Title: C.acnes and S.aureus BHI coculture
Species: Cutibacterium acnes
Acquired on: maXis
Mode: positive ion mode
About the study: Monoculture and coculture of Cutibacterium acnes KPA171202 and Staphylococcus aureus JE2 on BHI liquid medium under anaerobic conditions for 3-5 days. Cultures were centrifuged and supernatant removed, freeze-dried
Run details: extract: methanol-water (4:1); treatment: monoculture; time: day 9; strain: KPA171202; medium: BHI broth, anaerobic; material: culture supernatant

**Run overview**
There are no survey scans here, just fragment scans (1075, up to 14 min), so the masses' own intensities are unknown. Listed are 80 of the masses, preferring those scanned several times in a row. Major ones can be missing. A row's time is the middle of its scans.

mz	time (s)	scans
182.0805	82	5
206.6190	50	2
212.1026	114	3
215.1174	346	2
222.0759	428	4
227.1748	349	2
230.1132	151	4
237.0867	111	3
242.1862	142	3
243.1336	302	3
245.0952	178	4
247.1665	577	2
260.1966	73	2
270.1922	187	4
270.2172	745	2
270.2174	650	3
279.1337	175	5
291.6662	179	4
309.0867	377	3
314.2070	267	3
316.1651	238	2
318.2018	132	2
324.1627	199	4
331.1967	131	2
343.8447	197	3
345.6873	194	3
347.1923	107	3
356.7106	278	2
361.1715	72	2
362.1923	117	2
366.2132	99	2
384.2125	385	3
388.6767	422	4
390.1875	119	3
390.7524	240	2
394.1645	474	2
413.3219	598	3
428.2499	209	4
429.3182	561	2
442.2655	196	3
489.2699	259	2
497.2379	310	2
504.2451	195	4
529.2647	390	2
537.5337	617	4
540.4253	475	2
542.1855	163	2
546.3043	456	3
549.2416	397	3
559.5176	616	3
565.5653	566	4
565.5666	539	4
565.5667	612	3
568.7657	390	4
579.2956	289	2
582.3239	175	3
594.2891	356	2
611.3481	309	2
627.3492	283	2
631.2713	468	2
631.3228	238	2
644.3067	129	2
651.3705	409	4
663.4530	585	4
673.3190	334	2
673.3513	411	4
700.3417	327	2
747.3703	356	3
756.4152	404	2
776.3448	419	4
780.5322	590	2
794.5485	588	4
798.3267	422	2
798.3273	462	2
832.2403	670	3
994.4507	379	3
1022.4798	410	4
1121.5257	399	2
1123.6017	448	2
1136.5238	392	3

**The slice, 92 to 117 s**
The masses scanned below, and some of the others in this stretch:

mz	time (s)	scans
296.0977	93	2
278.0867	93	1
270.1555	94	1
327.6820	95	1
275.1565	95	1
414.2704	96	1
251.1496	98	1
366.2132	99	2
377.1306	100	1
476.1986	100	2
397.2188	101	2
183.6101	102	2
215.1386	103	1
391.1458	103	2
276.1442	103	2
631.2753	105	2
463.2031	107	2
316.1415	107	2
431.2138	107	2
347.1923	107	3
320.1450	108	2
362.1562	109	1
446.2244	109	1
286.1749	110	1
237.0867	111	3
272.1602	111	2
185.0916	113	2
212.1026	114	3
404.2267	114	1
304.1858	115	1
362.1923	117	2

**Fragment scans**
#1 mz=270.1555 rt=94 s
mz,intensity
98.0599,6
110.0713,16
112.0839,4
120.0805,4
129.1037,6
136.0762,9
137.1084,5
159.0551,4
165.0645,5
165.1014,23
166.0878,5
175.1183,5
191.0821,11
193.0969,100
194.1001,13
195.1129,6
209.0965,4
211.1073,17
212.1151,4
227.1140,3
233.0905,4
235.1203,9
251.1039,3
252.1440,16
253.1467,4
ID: Likely formula C11H19N5O3 ([M+H]+, ion C11H20N5O3+). Confidence 0.74.
Peak assignments:
252.1440 C11H18N5O2+
211.1073 C10H15N2O3+
193.0969 C10H13N2O2+
175.1183 C6H15N4O2+
165.1014 C9H13N2O+
165.0645 C8H9N2O2+
120.0805 C8H10N+
110.0713 C5H8N3+
98.0599 C5H8NO+

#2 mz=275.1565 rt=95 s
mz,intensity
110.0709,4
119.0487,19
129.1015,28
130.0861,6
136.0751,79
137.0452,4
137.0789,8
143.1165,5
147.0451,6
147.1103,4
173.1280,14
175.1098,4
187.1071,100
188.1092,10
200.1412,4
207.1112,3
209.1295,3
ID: No formula scored well. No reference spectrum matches.

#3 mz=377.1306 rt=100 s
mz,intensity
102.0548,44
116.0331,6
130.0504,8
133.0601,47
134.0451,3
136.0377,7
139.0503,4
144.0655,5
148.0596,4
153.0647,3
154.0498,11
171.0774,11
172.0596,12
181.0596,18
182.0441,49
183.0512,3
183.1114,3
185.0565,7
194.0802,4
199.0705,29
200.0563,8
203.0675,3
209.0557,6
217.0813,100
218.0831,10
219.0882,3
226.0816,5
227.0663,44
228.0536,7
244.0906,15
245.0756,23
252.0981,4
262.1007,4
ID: [M+H]+ of C13H20N4O9; a weak lead is Asp-Glu-Asn, NC(=O)CC(NC(=O)C(CCC(=O)O)NC(=O)C(N)CC(=O)O)C(=O)O or something close to it. Confidence 0.65.
Peak assignments:
245.0756 C9H13N2O6+
244.0906 C9H14N3O5+
226.0816 C9H12N3O4+
217.0813 C8H13N2O5+
199.0705 C8H11N2O4+
194.0802 C10H12NO3+
182.0441 C8H8NO4+
181.0596 C8H9N2O3+
172.0596 C7H10NO4+
171.0774 C10H9N3+•
154.0498 C7H8NO3+
144.0655 C6H10NO3+
139.0503 C6H7N2O2+
136.0377 C7H6NO2+
133.0601 C4H9N2O3+
116.0331 C4H6NO3+
102.0548 C4H8NO2+

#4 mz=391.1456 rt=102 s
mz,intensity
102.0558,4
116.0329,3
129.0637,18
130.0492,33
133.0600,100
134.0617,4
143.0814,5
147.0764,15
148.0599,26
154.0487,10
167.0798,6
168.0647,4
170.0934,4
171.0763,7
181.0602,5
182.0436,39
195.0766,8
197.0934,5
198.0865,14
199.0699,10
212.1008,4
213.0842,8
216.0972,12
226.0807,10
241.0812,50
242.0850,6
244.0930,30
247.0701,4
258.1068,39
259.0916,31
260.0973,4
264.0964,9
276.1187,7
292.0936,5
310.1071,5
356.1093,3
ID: [M+H]+ of C14H22N4O9; a weak lead is Glu-Glu-Asn, NC(=O)CC(NC(=O)C(CCC(=O)O)NC(=O)C(N)CCC(=O)O)C(=O)O or something close to it. Confidence 0.51.
Peak assignments:
264.0964 C12H14N3O4+
259.0916 C10H15N2O6+
258.1068 C10H16N3O5+
244.0930 C11H16O6+•
241.0812 C10H13N2O5+
226.0807 C9H12N3O4+
216.0972 C8H14N3O4+
199.0699 C8H11N2O4+
198.0865 C8H12N3O3+
182.0436 C8H8NO4+
181.0602 C8H9N2O3+
171.0763 C7H11N2O3+
167.0798 C8H11N2O2+
154.0487 C7H8NO3+
148.0599 C5H10NO4+
147.0764 C5H11N2O3+
143.0814 C6H11N2O2+
133.0600 C4H9N2O3+
130.0492 C5H8NO3+

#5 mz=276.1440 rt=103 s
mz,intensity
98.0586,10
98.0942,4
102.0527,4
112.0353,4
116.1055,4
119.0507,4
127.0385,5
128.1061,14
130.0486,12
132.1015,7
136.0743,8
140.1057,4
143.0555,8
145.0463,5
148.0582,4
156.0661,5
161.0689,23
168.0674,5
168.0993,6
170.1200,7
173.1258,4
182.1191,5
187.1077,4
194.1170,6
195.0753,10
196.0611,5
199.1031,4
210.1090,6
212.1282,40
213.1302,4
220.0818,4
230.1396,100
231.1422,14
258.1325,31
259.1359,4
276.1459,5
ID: Best ion formula, uncertain: C12H22NO6+. A better scan would help confirm this.

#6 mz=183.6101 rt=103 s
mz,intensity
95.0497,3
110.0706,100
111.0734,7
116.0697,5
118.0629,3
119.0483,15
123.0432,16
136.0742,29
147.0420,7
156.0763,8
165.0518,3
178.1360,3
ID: No formula scored well. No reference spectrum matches.

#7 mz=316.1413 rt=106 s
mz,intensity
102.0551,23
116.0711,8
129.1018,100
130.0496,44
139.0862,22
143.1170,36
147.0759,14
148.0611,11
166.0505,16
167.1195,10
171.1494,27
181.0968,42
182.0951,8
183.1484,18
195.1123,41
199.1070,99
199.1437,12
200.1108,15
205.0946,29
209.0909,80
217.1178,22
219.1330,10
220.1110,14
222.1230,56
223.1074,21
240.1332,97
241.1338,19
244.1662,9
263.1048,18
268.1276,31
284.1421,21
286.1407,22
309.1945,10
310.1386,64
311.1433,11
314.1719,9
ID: Fragments with one fitting formula: 148.0611 C6H6N5+, 147.0759 C5H11N2O3+, 143.1170 C7H15N2O+, 139.0862 C7H11N2O+, 130.0496 C5H8NO3+, 129.1018 C6H13N2O+, 102.0551 C4H8NO2+. Candidate ion formulas, none certain: C13H23N3O4P+ 0.11. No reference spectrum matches.

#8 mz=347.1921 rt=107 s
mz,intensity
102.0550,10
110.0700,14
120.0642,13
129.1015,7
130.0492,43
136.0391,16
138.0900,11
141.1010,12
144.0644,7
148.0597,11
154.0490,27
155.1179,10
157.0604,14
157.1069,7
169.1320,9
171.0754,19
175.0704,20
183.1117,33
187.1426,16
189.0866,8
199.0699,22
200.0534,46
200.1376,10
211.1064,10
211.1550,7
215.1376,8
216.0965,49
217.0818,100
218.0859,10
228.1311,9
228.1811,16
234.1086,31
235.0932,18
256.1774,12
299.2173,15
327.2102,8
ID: Likely formula C14H26N4O6 ([M+H]+, ion C14H27N4O6+). Confidence 0.98. Class: Polypeptides.
Peak assignments:
235.0932 C11H13N3O3+•
216.0965 C8H14N3O4+
215.1376 C10H19N2O3+
211.1550 C10H19N4O+
211.1064 C10H15N2O3+
200.1376 C9H18N3O2+
200.0534 C8H10NO5+
199.0699 C8H11N2O4+
189.0866 C7H13N2O4+
187.1426 C9H19N2O2+
183.1117 C9H15N2O2+
175.0704 C6H11N2O4+
171.0754 C7H11N2O3+
169.1320 C9H17N2O+
157.1069 C6H13N4O+
157.0604 C6H9N2O3+
155.1179 C8H15N2O+
154.0490 C7H8NO3+
148.0597 C5H10NO4+
144.0644 C6H10NO3+
141.1010 C7H13N2O+
138.0900 C8H12NO+
136.0391 C7H6NO2+
130.0492 C5H8NO3+
129.1015 C6H13N2O+
120.0642 C4H10NO3+
110.0700 C5H8N3+
102.0550 C4H8NO2+
Structure candidates for C14H26N4O6 [M+H]+, most likely first:
Ile-Asn-Thr, CCC(C)C(N)C(=O)NC(CC(N)=O)C(=O)NC(C(=O)O)C(C)O: 0.10
Leu-Asn-Thr, CC(C)CC(N)C(=O)NC(CC(N)=O)C(=O)NC(C(=O)O)C(C)O: 0.08
other: 0.82

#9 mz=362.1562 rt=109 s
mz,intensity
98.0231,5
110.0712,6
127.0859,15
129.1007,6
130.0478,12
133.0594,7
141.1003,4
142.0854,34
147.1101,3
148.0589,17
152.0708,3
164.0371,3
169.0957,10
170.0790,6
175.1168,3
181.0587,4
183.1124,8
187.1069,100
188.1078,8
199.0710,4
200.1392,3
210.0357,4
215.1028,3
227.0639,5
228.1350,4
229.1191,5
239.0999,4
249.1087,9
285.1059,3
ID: [M+H]+ of C14H23N3O8; a weak lead is Asp-Val-Glu, CC(C)C(NC(=O)C(N)CC(=O)O)C(=O)NC(CCC(=O)O)C(=O)O or something close to it. Confidence 0.51.
Peak assignments:
187.1069 C8H15N2O3+
183.1124 C9H15N2O2+
169.0957 C8H13N2O2+
148.0589 C5H10NO4+
142.0854 C7H12NO2+
133.0594 C4H9N2O3+
129.1007 C6H13N2O+
127.0859 C6H11N2O+
110.0712 C5H8N3+
98.0231 C4H4NO2+
Structure candidates for C14H23N3O8 [M+H]+, most likely first:
Asp-Val-Glu, CC(C)C(NC(=O)C(N)CC(=O)O)C(=O)NC(CCC(=O)O)C(=O)O: 0.33
other: 0.67

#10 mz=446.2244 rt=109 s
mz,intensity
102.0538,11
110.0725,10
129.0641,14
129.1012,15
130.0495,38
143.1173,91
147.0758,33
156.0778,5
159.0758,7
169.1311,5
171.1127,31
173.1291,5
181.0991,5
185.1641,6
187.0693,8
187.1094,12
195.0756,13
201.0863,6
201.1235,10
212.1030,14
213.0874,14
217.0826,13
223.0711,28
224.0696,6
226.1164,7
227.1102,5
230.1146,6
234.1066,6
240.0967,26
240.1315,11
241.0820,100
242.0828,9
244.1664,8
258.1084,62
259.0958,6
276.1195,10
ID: Likely formula C18H31N5O8 ([M+H]+, ion C18H32N5O8+). Confidence 0.97.
Peak assignments:
259.0958 C15H15O4+
258.1084 C12H18O6+•
240.0967 C10H14N3O4+
234.1066 C8H16N3O5+
226.1164 C10H16N3O3+
224.0696 C14H10NO2+
223.0711 C10H11N2O4+
217.0826 C11H11N3O2+•
212.1030 C11H16O4+•
201.0863 C8H13N2O4+
195.0756 C9H11N2O3+
187.1094 C11H13N3+•
185.1641 C10H21N2O+
171.1127 C8H15N2O2+
159.0758 C6H11N2O3+
147.0758 C5H11N2O3+
143.1173 C7H15N2O+
130.0495 C5H8NO3+
129.1012 C6H13N2O+
102.0538 C4H8NO2+

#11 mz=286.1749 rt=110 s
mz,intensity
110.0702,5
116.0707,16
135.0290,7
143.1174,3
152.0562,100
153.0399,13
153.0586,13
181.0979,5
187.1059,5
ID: Best ion formula, uncertain: C13H24N3O4+. This ion alone may not settle the call. Some main peaks are unassigned, so the spectrum may be mixed.

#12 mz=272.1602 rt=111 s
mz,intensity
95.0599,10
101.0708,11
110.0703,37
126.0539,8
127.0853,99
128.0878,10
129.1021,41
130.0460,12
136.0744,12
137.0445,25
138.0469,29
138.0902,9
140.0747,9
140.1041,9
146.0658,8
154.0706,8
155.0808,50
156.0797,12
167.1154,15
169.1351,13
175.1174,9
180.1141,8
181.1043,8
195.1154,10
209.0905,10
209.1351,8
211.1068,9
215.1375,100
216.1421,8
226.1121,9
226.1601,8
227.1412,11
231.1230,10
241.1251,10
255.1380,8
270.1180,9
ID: Likely formula C12H21N3O4 ([M+H]+, ion C12H22N3O4+). Confidence 0.82. Class: Carboxylic acids and derivatives.
Peak assignments:
215.1375 C10H19N2O3+
211.1068 C10H15N2O3+
209.0905 C10H13N2O3+
156.0797 C11H10N+
155.0808 C7H11N2O2+
138.0902 C8H12NO+
136.0744 C8H10NO+
129.1021 C6H13N2O+
127.0853 C6H11N2O+
126.0539 C6H8NO2+
110.0703 C5H8N3+
101.0708 C4H9N2O+
95.0599 C5H7N2+
Structure candidates for C12H21N3O4 [M+H]+, most likely first:
Gly-Pro-Val, CC(C)C(NC(=O)C1CCCN1C(=O)CN)C(=O)O: 0.15
other: 0.85

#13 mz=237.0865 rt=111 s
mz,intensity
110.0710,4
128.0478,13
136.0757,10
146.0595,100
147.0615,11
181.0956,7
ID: Likely formula C11H12N2O4 ([M+H]+, ion C11H13N2O4+). Confidence 0.73.
Peak assignments:
181.0956 C9H13N2O2+
146.0595 C9H8NO+
136.0757 C8H10NO+
Structure candidates for C11H12N2O4 [M+H]+, most likely first:
3-(3-hydroxy-2-oxo-2,3-dihydro-1H-indol-3-yl)-alanine, NC(CC1(O)C(=O)Nc2ccccc21)C(=O)O: 0.22
Formylkynurenine, NC(CC(=O)c1ccccc1NC=O)C(=O)O: 0.11
other: 0.67

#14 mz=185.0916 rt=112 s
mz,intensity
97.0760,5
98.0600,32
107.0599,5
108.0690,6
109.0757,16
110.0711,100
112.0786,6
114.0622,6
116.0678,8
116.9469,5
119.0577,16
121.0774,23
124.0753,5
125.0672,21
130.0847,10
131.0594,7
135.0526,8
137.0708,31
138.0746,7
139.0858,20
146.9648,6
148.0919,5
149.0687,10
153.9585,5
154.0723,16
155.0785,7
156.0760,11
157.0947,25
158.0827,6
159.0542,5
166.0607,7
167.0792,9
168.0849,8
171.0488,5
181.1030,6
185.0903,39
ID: Likely formula C8H12N2O3 ([M+H]+, ion C8H13N2O3+). Confidence 0.84.
Peak assignments:
185.0903 C8H13N2O3+ precursor
154.0723 C7H10N2O2+•
139.0858 C7H11N2O+
137.0708 C7H9N2O+
131.0594 C8H7N2+
130.0847 C6H12NO2+
124.0753 C7H10NO+
109.0757 C6H9N2+
107.0599 C6H7N2+
98.0600 C5H8NO+
97.0760 C5H9N2+

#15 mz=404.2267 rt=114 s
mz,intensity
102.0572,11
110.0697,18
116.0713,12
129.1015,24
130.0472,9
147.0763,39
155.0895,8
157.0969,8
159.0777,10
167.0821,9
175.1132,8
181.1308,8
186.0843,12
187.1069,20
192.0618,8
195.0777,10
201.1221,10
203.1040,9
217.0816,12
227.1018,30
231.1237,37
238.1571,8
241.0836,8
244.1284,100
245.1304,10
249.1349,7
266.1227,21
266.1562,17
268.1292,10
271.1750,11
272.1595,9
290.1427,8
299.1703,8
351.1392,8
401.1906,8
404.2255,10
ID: Fragments with one fitting formula: 129.1015 C6H13N2O+. No formula scored well. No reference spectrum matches.

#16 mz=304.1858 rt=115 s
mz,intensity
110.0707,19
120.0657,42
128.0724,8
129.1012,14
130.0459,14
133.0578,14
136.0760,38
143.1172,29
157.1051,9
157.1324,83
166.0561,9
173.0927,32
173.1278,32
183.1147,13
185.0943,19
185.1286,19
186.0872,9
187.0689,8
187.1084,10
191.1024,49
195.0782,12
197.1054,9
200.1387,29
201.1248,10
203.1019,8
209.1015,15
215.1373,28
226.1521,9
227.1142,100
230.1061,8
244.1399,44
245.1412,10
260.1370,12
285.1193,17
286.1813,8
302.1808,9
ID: Likely formula C13H25N3O5 ([M+H]+, ion C13H26N3O5+). Confidence 0.83.
Peak assignments:
227.1142 C11H17NO4+•
215.1373 C10H19N2O3+
203.1019 C8H15N2O4+
200.1387 C9H18N3O2+
191.1024 C7H15N2O4+
186.0872 C7H12N3O3+
185.0943 C11H11N3+•
173.1278 C8H17N2O2+
157.1324 C8H17N2O+
143.1172 C7H15N2O+
129.1012 C6H13N2O+
120.0657 C4H10NO3+
110.0707 C5H8N3+

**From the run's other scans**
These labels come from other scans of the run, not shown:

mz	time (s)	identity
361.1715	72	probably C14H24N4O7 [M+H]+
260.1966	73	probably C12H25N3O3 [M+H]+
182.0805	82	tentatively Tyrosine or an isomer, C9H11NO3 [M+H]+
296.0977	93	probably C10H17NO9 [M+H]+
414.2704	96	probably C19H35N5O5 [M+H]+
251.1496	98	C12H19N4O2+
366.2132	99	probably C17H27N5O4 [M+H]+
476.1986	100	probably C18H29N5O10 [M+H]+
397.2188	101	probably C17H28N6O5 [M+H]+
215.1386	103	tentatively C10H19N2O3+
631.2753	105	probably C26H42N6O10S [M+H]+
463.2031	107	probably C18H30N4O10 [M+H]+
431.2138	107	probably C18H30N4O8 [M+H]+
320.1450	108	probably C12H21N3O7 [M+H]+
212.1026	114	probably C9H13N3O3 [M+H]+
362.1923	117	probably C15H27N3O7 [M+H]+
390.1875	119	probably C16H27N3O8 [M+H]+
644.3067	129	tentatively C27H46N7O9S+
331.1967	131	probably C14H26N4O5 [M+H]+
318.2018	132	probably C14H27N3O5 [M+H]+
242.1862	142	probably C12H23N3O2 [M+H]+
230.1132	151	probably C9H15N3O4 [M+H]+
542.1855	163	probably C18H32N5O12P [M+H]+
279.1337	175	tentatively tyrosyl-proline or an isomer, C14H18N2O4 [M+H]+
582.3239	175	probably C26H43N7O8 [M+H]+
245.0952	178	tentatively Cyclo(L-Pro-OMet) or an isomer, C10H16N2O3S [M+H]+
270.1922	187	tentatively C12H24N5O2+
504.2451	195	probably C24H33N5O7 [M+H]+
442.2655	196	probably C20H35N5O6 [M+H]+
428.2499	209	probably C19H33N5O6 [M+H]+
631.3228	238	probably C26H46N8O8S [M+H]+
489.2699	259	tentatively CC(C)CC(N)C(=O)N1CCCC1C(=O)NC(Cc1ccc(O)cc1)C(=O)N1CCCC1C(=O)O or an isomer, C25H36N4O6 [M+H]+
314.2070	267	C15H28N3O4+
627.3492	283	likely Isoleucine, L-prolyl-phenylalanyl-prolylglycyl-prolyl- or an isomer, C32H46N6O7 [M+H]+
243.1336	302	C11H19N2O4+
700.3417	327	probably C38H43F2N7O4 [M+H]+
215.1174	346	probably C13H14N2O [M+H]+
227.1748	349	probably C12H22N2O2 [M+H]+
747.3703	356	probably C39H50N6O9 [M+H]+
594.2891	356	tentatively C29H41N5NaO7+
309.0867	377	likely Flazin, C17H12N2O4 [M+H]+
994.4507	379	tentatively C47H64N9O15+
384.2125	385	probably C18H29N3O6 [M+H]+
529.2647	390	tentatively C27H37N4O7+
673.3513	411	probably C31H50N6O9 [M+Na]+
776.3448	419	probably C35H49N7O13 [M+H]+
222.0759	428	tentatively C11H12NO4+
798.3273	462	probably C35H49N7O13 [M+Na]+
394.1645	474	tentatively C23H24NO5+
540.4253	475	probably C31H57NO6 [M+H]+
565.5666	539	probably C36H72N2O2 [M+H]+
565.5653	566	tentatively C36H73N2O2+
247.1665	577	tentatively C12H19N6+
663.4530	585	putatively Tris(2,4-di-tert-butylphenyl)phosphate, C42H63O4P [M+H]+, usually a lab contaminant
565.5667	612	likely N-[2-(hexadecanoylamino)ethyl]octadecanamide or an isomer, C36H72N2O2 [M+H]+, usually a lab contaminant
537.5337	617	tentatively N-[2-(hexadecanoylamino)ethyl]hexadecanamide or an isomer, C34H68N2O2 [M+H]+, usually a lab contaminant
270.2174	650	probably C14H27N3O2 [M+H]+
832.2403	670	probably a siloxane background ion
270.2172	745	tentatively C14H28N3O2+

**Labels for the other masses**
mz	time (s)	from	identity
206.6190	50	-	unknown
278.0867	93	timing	probably [M+H-H2O]+ of the molecule that gives 296.0977 (C10H17NO9)
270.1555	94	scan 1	probably C11H19N5O3 [M+H]+
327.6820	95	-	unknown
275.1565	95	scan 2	unknown
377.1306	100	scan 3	tentatively Asp-Glu-Asn or an isomer, C13H20N4O9 [M+H]+
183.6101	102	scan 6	unknown
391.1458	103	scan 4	tentatively Glu-Glu-Asn or an isomer, C14H22N4O9 [M+H]+
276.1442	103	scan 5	tentatively C12H22NO6+
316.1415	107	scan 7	unknown
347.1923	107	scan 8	probably C14H26N4O6 [M+H]+
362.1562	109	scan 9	tentatively Asp-Val-Glu or an isomer, C14H23N3O8 [M+H]+
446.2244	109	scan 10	probably C18H31N5O8 [M+H]+
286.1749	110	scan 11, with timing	probably [M+H-H2O]+ of the molecule that gives 304.1858 (C13H25N3O5)
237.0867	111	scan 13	probably C11H12N2O4 [M+H]+
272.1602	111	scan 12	probably C12H21N3O4 [M+H]+
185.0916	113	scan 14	probably C8H12N2O3 [M+H]+
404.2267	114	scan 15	unknown
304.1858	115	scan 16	probably C13H25N3O5 [M+H]+
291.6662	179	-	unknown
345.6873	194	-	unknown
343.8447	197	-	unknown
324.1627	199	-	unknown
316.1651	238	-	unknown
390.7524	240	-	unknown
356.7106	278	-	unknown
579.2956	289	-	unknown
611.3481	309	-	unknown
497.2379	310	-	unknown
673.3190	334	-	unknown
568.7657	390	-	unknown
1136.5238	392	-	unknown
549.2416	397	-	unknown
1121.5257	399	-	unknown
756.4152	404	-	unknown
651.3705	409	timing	probably [M+H]+ of the molecule that gives 673.3513 (C31H50N6O9)
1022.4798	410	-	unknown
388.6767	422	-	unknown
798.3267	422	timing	probably [M+Na]+ of the molecule that gives 776.3448 (C35H49N7O13)
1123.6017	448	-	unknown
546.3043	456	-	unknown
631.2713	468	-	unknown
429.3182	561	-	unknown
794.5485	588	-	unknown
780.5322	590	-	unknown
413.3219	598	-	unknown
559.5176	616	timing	probably [M+Na]+ of the molecule that gives 537.5337 (tentatively N-[2-(hexadecanoylamino)ethyl]hexadecanamide or an isomer), usually a lab contaminant

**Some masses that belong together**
- At 93 s, 2 masses probably come from one molecule, C10H17NO9: 296.0977 [M+H]+ and 278.0867 [M+H-H2O]+.
- At 115 s, 2 masses probably come from one molecule, C13H25N3O5: 304.1858 [M+H]+ and 286.1749 [M+H-H2O]+.
- At 411 s, 2 masses probably come from one molecule, C31H50N6O9: 673.3513 [M+Na]+ and 651.3705 [M+H]+.
- At 419 s, 2 masses probably come from one molecule, C35H49N7O13: 776.3448 [M+H]+ and 798.3267 [M+Na]+.
- At 617 s, 2 masses probably come from one molecule, tentatively N-[2-(hexadecanoylamino)ethyl]hexadecanamide or an isomer (C34H68N2O2), usually a lab contaminant: 537.5337 [M+H]+ and 559.5176 [M+Na]+.